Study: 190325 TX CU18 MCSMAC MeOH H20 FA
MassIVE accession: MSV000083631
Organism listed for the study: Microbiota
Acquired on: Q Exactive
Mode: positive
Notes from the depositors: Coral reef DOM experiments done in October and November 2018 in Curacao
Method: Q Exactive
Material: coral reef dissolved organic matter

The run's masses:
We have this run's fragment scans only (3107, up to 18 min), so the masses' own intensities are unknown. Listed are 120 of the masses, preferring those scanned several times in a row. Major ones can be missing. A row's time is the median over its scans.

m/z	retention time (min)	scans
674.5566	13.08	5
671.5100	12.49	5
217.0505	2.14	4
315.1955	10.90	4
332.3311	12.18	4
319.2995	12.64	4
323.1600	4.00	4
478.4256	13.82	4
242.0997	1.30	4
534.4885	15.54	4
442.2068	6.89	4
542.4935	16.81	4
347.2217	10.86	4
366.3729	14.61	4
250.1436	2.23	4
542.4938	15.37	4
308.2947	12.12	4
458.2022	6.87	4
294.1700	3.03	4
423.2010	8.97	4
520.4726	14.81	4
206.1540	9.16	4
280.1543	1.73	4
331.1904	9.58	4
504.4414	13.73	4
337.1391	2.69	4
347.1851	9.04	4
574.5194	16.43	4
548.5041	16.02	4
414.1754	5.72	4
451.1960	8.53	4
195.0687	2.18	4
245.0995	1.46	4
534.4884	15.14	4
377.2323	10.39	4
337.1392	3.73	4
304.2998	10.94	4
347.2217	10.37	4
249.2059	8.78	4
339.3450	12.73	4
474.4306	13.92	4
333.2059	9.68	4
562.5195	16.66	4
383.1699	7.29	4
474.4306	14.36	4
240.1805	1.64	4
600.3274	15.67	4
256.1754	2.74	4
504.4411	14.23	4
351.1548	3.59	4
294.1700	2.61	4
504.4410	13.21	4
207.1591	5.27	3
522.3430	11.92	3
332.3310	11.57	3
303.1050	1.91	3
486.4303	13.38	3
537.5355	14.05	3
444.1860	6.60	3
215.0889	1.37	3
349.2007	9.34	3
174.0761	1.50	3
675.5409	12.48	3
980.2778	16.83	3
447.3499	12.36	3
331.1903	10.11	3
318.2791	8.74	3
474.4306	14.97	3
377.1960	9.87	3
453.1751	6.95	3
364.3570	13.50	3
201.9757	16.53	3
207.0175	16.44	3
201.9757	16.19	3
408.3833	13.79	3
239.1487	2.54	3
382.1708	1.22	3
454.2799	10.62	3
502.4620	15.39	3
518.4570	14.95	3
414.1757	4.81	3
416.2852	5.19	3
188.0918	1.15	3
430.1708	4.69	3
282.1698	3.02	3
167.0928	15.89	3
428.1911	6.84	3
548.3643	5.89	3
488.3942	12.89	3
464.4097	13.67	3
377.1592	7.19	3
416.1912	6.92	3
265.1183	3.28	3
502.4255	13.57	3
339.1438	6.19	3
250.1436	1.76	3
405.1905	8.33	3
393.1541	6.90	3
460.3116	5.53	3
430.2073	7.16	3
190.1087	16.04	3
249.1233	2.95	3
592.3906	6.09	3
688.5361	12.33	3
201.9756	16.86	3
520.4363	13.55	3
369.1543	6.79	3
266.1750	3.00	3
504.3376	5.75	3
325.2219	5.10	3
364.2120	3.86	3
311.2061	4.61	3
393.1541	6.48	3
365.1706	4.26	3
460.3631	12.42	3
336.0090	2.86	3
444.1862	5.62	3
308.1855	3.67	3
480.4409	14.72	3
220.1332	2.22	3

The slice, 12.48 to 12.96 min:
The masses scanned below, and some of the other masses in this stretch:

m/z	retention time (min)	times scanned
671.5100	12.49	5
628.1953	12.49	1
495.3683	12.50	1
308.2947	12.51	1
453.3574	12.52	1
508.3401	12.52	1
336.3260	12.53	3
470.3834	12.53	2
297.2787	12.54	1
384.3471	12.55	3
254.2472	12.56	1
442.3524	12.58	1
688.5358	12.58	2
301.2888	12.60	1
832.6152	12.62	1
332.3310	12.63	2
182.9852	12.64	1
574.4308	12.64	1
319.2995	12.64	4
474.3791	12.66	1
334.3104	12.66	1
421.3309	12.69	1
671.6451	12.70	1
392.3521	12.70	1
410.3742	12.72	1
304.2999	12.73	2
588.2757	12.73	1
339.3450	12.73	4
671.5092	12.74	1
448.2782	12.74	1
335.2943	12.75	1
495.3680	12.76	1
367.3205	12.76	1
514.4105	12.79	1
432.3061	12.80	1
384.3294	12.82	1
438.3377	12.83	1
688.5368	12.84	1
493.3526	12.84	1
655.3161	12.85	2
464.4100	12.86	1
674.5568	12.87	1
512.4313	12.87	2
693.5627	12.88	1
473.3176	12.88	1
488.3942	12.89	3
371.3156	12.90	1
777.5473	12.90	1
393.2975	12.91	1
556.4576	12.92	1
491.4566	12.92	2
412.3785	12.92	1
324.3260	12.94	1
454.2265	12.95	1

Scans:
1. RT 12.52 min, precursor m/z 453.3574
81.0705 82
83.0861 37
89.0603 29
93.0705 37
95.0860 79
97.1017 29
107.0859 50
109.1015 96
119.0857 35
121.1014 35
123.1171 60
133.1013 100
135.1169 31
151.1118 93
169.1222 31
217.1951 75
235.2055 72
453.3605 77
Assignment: Best ion formula, uncertain: C27H49O5+.
Peaks:
- 81.0705 C6H9+
- 83.0861 C6H11+
- 93.0705 C7H9+
- 95.0860 C7H11+
- 97.1017 C7H13+
- 107.0859 C8H11+
- 109.1015 C8H13+
- 119.0857 C9H11+
- 121.1014 C9H13+
- 123.1171 C9H15+
- 133.1013 C10H13+
- 135.1169 C10H15+
- 151.1118 C10H15O+
- 169.1222 C10H17O2+
- 217.1951 C16H25+
- 235.2055 C16H27O+
- 453.3605 C27H49O5+ precursor

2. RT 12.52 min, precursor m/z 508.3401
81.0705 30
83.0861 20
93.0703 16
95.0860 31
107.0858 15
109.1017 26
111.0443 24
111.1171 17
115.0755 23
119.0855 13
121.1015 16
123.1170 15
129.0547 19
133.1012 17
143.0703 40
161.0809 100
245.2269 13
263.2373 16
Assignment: Composition C27H51KNO5+; not identified further. Another ion of the same compound would help confirm this.
Peaks:
- 81.0705 C6H9+
- 83.0861 C6H11+
- 93.0703 C7H9+
- 95.0860 C7H11+
- 107.0858 C8H11+
- 109.1017 C8H13+
- 111.0443 C6H7O2+
- 111.1171 C8H15+
- 115.0755 C6H11O2+
- 119.0855 C9H11+
- 121.1015 C9H13+
- 123.1170 C9H15+
- 129.0547 C6H9O3+
- 133.1012 C10H13+
- 143.0703 C7H11O3+
- 161.0809 C7H13O4+
- 245.2269 C18H29+
- 263.2373 C18H31O+

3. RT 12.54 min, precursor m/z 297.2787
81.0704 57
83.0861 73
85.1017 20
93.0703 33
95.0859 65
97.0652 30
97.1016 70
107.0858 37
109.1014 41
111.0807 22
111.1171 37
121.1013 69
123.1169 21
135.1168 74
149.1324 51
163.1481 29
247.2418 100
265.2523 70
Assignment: C19H37O2+; most likely C19H36O2 as [M+H]+. No structure assigned. Class: Fatty Acyls.
Peaks:
- 81.0704 C6H9+
- 83.0861 C6H11+
- 85.1017 C6H13+
- 93.0703 C7H9+
- 95.0859 C7H11+
- 97.0652 C6H9O+
- 97.1016 C7H13+
- 107.0858 C8H11+
- 109.1014 C8H13+
- 111.0807 C7H11O+
- 111.1171 C8H15+
- 121.1013 C9H13+
- 123.1169 C9H15+
- 135.1168 C10H15+
- 149.1324 C11H17+
- 163.1481 C12H19+
- 247.2418 C18H31+
- 265.2523 C18H33O+

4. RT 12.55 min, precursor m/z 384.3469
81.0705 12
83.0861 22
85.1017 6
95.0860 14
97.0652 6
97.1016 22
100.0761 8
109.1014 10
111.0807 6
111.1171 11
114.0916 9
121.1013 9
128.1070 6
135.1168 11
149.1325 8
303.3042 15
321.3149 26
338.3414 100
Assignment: Composition C23H46NO3+; not identified further.

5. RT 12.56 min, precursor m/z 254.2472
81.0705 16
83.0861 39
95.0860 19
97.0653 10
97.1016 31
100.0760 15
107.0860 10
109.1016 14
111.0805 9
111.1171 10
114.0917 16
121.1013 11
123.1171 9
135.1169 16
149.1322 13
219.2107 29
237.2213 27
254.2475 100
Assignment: C16H32NO+; most likely C16H31NO as [M+H]+. No structure assigned. Class: Fatty Acyls.
Peaks:
- 81.0705 C6H9+
- 83.0861 C6H11+
- 95.0860 C7H11+
- 97.0653 C6H9O+
- 97.1016 C7H13+
- 100.0760 C5H10NO+
- 107.0860 C8H11+
- 109.1016 C8H13+
- 111.0805 C7H11O+
- 111.1171 C8H15+
- 114.0917 C6H12NO+
- 121.1013 C9H13+
- 123.1171 C9H15+
- 135.1169 C10H15+
- 219.2107 C16H27+
- 237.2213 C16H29O+
- 254.2475 C16H32NO+ precursor

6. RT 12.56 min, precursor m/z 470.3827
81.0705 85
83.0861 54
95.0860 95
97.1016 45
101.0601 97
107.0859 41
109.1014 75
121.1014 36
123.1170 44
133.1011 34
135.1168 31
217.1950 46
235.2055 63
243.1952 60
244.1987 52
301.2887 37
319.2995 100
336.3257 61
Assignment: Composition C27H52NO5+; not identified further. A better scan would help confirm this.
Peaks:
- 81.0705 C6H9+
- 83.0861 C6H11+
- 95.0860 C7H11+
- 97.1016 C7H13+
- 101.0601 C5H9O2+
- 107.0859 C8H11+
- 109.1014 C8H13+
- 121.1014 C9H13+
- 123.1170 C9H15+
- 133.1011 C10H13+
- 135.1168 C10H15+
- 217.1950 C16H25+
- 235.2055 C16H27O+
- 243.1952 C14H27O3+
- 319.2995 C22H39O+

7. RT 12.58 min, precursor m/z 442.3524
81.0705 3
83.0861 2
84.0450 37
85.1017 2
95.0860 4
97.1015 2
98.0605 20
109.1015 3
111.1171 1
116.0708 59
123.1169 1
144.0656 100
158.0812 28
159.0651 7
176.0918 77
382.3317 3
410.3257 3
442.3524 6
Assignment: C25H48NO5+; most likely C25H47NO5 as [M+H]+. No structure assigned.
Candidates for C25H47NO5 [M+H]+, with the chance of each:
- dimethyl (2S)-2-(octadecanoylamino)pentanedioate, CCCCCCCCCCCCCCCCCC(=O)NC(CCC(=O)OC)C(=O)OC (46%)
- none of these (54%)
Peaks:
- 84.0450 C4H6NO+
- 95.0860 C7H11+
- 98.0605 C5H8NO+
- 116.0708 C5H10NO2+
- 144.0656 C6H10NO3+
- 158.0812 C7H12NO3+
- 159.0651 C7H11O4+
- 176.0918 C7H14NO4+
- 442.3524 C25H48NO5+ precursor

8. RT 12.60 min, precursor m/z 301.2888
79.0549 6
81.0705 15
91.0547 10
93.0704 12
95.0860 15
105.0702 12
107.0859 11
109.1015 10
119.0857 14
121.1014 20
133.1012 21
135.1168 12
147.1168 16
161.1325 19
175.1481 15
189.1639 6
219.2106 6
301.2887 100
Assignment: Composition C22H37+; not identified further.
Peaks:
- 79.0549 C6H7+
- 81.0705 C6H9+
- 91.0547 C7H7+
- 93.0704 C7H9+
- 95.0860 C7H11+
- 105.0702 C8H9+
- 107.0859 C8H11+
- 109.1015 C8H13+
- 119.0857 C9H11+
- 121.1014 C9H13+
- 133.1012 C10H13+
- 135.1168 C10H15+
- 147.1168 C11H15+
- 161.1325 C12H17+
- 175.1481 C13H19+
- 189.1639 C14H21+
- 219.2106 C16H27+
- 301.2887 C22H37+ precursor

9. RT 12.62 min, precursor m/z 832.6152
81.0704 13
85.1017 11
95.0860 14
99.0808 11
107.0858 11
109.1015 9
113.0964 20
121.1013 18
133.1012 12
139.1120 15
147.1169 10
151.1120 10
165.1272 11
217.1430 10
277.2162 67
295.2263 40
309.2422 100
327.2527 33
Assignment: Small ions: 151.1120 C10H15O+, 147.1169 C11H15+, 139.1120 C9H15O+, 133.1012 C10H13+, 121.1013 C9H13+, 113.0964 C7H13O+, 109.1015 C8H13+, 107.0858 C8H11+, 99.0808 C6H11O+, 95.0860 C7H11+, 85.1017 C6H13+, 81.0704 C6H9+.

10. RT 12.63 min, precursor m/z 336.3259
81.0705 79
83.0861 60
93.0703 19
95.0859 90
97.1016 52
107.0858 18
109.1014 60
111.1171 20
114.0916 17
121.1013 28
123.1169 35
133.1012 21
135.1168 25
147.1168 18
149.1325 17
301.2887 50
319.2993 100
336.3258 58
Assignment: Composition C22H42NO+; not identified further.
Peaks:
- 81.0705 C6H9+
- 83.0861 C6H11+
- 93.0703 C7H9+
- 95.0859 C7H11+
- 97.1016 C7H13+
- 107.0858 C8H11+
- 109.1014 C8H13+
- 111.1171 C8H15+
- 114.0916 C6H12NO+
- 121.1013 C9H13+
- 123.1169 C9H15+
- 133.1012 C10H13+
- 135.1168 C10H15+
- 147.1168 C11H15+
- 149.1325 C11H17+
- 301.2887 C22H37+
- 336.3258 C22H42NO+ precursor

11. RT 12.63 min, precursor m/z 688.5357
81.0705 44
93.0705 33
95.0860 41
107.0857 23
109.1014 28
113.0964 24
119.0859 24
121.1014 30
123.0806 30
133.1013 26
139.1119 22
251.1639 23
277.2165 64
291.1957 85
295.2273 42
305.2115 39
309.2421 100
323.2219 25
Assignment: Small ions: 139.1119 C9H15O+, 133.1013 C10H13+, 123.0806 C8H11O+, 121.1014 C9H13+, 119.0859 C9H11+, 113.0964 C7H13O+, 109.1014 C8H13+, 107.0857 C8H11+, 95.0860 C7H11+, 93.0705 C7H9+, 81.0705 C6H9+.

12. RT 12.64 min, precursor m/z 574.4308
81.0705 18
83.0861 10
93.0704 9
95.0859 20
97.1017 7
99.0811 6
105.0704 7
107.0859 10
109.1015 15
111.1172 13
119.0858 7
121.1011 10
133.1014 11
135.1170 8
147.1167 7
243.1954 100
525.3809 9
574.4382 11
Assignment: C31H60NO8+; most likely C31H56O8 as [M+NH4]+. No structure assigned.
Peaks:
- 81.0705 C6H9+
- 83.0861 C6H11+
- 93.0704 C7H9+
- 95.0859 C7H11+
- 97.1017 C7H13+
- 99.0811 C6H11O+
- 105.0704 C8H9+
- 107.0859 C8H11+
- 109.1015 C8H13+
- 111.1172 C8H15+
- 119.0858 C9H11+
- 121.1011 C9H13+
- 133.1014 C10H13+
- 135.1170 C10H15+
- 147.1167 C11H15+
- 243.1954 C14H27O3+
- 525.3809 C30H53O7+
- 574.4382 C31H60NO8+ precursor

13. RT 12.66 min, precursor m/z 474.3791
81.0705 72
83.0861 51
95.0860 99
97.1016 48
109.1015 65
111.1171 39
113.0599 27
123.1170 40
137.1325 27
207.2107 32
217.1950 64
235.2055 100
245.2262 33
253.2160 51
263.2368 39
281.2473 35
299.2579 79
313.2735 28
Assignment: Best ion formula, uncertain: C26H52NO6+. This spectrum alone may not be enough to confirm it.
Peaks:
- 81.0705 C6H9+
- 83.0861 C6H11+
- 95.0860 C7H11+
- 97.1016 C7H13+
- 109.1015 C8H13+
- 111.1171 C8H15+
- 113.0599 C6H9O2+
- 123.1170 C9H15+
- 137.1325 C10H17+
- 207.2107 C15H27+
- 217.1950 C16H25+
- 235.2055 C16H27O+
- 245.2262 C18H29+
- 253.2160 C16H29O2+
- 281.2473 C18H33O2+
- 299.2579 C18H35O3+
- 313.2735 C19H37O3+

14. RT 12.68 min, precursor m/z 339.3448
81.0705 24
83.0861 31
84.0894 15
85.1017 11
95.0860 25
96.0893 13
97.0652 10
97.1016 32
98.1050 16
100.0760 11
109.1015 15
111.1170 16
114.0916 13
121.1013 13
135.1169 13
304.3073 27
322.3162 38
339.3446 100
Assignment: Precursor loses H2O + NH3 to 304.3073. Small ions: 135.1169 C10H15+, 121.1013 C9H13+, 114.0916 C6H12NO+, 111.1170 C8H15+, 109.1015 C8H13+, 100.0760 C5H10NO+, 97.1016 C7H13+, 97.0652 C6H9O+, 95.0860 C7H11+, 85.1017 C6H13+, 83.0861 C6H11+, 81.0705 C6H9+.

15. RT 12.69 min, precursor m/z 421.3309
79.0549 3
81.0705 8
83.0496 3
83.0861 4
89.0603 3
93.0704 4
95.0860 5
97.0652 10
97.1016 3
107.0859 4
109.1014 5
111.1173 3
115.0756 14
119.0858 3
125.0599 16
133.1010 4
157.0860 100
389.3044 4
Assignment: Composition C26H45O4+; not identified further.
Peaks:
- 81.0705 C6H9+
- 93.0704 C7H9+
- 95.0860 C7H11+
- 97.0652 C6H9O+
- 109.1014 C8H13+
- 115.0756 C6H11O2+
- 125.0599 C7H9O2+
- 157.0860 C8H13O3+

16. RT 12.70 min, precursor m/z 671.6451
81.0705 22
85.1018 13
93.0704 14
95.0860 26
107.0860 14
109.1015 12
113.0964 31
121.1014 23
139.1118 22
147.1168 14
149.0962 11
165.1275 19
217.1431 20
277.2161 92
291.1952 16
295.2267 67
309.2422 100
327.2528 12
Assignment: Best ion formula, uncertain: C44H83N2O2+. Another ion of the same compound would help confirm this.
Peaks:
- 81.0705 C6H9+
- 85.1018 C6H13+
- 93.0704 C7H9+
- 95.0860 C7H11+
- 107.0860 C8H11+
- 109.1015 C8H13+
- 113.0964 C7H13O+
- 121.1014 C9H13+
- 139.1118 C9H15O+
- 147.1168 C11H15+
- 149.0962 C10H13O+
- 165.1275 C11H17O+
- 277.2161 C18H29O2+

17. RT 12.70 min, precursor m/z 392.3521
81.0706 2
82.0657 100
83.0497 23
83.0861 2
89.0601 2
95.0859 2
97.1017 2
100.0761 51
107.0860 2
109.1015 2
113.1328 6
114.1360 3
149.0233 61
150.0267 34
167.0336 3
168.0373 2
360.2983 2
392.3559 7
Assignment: Small ions: 149.0233 C8H5O3+, 113.1328 C8H17+, 100.0761 C5H10NO+, 83.0497 C5H7O+, 82.0657 C5H8N+.

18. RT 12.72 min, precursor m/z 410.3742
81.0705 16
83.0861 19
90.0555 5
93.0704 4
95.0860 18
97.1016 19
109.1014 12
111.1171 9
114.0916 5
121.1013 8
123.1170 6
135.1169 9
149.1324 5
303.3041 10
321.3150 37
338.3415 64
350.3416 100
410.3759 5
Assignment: C24H48N3O2+; most likely C24H47N3O2 as [M+H]+. No structure assigned.
Peaks:
- 81.0705 C6H9+
- 83.0861 C6H11+
- 90.0555 C3H8NO2+
- 93.0704 C7H9+
- 95.0860 C7H11+
- 97.1016 C7H13+
- 109.1014 C8H13+
- 111.1171 C8H15+
- 114.0916 C6H12NO+
- 121.1013 C9H13+
- 123.1170 C9H15+
- 135.1169 C10H15+
- 149.1324 C11H17+
- 321.3150 C22H41O+
- 338.3415 C22H44NO+
- 350.3416 C23H44NO+
- 410.3759 C24H48N3O2+ precursor

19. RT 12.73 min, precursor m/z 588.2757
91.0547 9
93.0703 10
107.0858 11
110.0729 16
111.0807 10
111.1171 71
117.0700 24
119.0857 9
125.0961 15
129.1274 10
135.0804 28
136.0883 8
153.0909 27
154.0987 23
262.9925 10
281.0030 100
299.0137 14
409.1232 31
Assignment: Small ions: 135.0804 C9H11O+, 129.1274 C8H17O+, 125.0961 C8H13O+, 119.0857 C9H11+, 117.0700 C9H9+, 111.1171 C8H15+, 111.0807 C7H11O+, 107.0858 C8H11+, 93.0703 C7H9+, 91.0547 C7H7+.

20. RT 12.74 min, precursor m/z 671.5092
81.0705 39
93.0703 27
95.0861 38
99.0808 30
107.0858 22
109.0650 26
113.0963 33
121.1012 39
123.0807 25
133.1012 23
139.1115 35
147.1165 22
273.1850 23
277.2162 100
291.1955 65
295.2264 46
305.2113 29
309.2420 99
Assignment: Small ions: 133.1012 C10H13+, 123.0807 C8H11O+, 121.1012 C9H13+, 113.0963 C7H13O+, 109.0650 C7H9O+, 107.0858 C8H11+, 99.0808 C6H11O+, 95.0861 C7H11+, 93.0703 C7H9+, 81.0705 C6H9+.

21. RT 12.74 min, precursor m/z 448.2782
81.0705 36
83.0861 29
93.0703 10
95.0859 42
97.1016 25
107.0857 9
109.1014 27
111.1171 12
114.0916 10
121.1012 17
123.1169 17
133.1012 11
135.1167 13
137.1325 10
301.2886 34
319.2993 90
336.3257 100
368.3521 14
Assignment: Small ions: 137.1325 C10H17+, 135.1167 C10H15+, 133.1012 C10H13+, 123.1169 C9H15+, 121.1012 C9H13+, 114.0916 C6H12NO+, 111.1171 C8H15+, 109.1014 C8H13+, 107.0857 C8H11+, 97.1016 C7H13+, 95.0859 C7H11+, 93.0703 C7H9+, 83.0861 C6H11+, 81.0705 C6H9+.

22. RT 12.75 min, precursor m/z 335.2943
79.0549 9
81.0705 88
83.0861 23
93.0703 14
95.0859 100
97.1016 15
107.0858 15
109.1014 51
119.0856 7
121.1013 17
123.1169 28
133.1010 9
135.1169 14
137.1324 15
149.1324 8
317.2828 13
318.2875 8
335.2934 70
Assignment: Composition C22H39O2+; not identified further.
Peaks:
- 79.0549 C6H7+
- 81.0705 C6H9+
- 83.0861 C6H11+
- 93.0703 C7H9+
- 95.0859 C7H11+
- 97.1016 C7H13+
- 107.0858 C8H11+
- 109.1014 C8H13+
- 119.0856 C9H11+
- 121.1013 C9H13+
- 123.1169 C9H15+
- 133.1010 C10H13+
- 135.1169 C10H15+
- 137.1324 C10H17+
- 149.1324 C11H17+
- 335.2934 C22H39O2+ precursor

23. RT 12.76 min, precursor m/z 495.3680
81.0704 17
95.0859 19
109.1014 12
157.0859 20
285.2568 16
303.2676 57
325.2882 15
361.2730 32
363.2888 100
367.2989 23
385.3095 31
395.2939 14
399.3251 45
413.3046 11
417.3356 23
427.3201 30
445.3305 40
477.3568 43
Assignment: C29H51O6+; most likely C29H50O6 as [M+H]+. No structure assigned.

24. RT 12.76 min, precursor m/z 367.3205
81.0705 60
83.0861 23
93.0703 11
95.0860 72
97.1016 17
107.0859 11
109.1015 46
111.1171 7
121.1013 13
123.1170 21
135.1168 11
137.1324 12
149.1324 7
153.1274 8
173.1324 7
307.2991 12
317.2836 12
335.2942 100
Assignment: Composition C23H43O3+; not identified further.
Peaks:
- 81.0705 C6H9+
- 83.0861 C6H11+
- 93.0703 C7H9+
- 95.0860 C7H11+
- 97.1016 C7H13+
- 107.0859 C8H11+
- 109.1015 C8H13+
- 111.1171 C8H15+
- 121.1013 C9H13+
- 123.1170 C9H15+
- 135.1168 C10H15+
- 137.1324 C10H17+
- 149.1324 C11H17+
- 153.1274 C10H17O+
- 173.1324 C13H17+

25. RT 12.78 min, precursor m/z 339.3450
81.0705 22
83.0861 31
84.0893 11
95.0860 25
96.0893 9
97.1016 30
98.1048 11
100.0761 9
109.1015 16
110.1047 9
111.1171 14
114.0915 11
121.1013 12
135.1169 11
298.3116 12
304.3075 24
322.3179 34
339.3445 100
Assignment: Precursor loses H2O + NH3 to 304.3075. Small ions: 135.1169 C10H15+, 121.1013 C9H13+, 114.0915 C6H12NO+, 111.1171 C8H15+, 109.1015 C8H13+, 100.0761 C5H10NO+, 97.1016 C7H13+, 95.0860 C7H11+, 83.0861 C6H11+, 81.0705 C6H9+.

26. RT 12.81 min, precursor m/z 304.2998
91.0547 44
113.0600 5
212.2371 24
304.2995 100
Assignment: Benzododecinium, CCCCCCCCCCCC[N+](C)(C)Cc1ccccc1 or a close isomer (C21H38N, [M]+). Class: Benzene and substituted derivatives.
Peaks:
- 91.0547 C7H7+
- 212.2371 C14H30N+
- 304.2995 C21H38N+ precursor

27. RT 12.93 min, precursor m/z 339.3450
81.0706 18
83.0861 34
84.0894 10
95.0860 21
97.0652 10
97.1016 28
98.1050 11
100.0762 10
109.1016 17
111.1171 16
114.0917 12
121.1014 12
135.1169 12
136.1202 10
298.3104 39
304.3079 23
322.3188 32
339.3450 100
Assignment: Precursor loses NH3 to 322.3188, H2O + NH3 to 304.3079. Small ions: 135.1169 C10H15+, 121.1014 C9H13+, 114.0917 C6H12NO+, 111.1171 C8H15+, 109.1016 C8H13+, 100.0762 C5H10NO+, 97.1016 C7H13+, 97.0652 C6H9O+, 95.0860 C7H11+, 83.0861 C6H11+, 81.0706 C6H9+.

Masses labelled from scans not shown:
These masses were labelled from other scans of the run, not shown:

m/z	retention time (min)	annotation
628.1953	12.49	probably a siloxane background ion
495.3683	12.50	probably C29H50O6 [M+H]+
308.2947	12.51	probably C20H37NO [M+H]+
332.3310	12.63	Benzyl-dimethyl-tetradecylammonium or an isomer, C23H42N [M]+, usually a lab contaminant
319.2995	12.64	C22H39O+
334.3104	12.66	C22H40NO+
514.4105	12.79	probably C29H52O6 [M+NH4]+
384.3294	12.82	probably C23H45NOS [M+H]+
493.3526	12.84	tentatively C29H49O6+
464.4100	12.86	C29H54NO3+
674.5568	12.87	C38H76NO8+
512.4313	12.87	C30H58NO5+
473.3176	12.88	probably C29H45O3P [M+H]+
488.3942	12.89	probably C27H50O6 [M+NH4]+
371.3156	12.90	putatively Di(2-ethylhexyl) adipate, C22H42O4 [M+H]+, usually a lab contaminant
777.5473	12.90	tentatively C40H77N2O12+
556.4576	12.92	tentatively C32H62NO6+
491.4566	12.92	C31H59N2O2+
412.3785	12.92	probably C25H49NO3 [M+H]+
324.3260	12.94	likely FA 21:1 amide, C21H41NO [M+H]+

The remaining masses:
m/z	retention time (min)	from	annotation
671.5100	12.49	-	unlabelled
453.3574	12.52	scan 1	tentatively C27H49O5+
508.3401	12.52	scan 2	probably C27H51KNO5+
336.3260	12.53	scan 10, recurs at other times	C22H42NO+ (perhaps background, or a peak's tail)
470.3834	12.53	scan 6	probably C27H52NO5+
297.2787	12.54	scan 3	probably C19H36O2 [M+H]+
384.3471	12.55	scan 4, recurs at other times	probably C23H46NO3+ (perhaps background, or a peak's tail)
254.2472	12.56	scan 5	probably C16H31NO [M+H]+
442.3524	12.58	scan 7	probably C25H47NO5 [M+H]+
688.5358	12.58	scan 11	unlabelled
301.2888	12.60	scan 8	C22H37+
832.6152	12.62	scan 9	unlabelled
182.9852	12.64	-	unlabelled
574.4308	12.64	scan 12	probably C31H56O8 [M+NH4]+
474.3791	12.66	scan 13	tentatively C26H52NO6+
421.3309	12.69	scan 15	C26H45O4+
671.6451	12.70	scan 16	tentatively C44H83N2O2+
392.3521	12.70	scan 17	unlabelled
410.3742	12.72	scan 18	probably C24H47N3O2 [M+H]+
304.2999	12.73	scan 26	Benzododecinium or an isomer, C21H38N [M]+, usually a lab contaminant
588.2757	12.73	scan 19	unlabelled
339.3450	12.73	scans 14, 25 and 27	unlabelled
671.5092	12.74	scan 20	unlabelled
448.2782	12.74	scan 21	unlabelled
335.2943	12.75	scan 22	C22H39O2+
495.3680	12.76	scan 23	probably C29H50O6 [M+H]+
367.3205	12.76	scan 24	C23H43O3+
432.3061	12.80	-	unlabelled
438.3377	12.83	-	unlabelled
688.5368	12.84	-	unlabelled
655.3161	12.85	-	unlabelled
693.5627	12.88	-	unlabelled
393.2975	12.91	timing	probably [M+Na]+ of the molecule that gives 371.3156 (putatively Di(2-ethylhexyl) adipate), usually a lab contaminant
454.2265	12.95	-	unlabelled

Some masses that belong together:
- At 12.90 min, 2 masses probably come from one molecule, putatively Di(2-ethylhexyl) adipate (C22H42O4), usually a lab contaminant: 371.3156 [M+H]+ and 393.2975 [M+Na]+.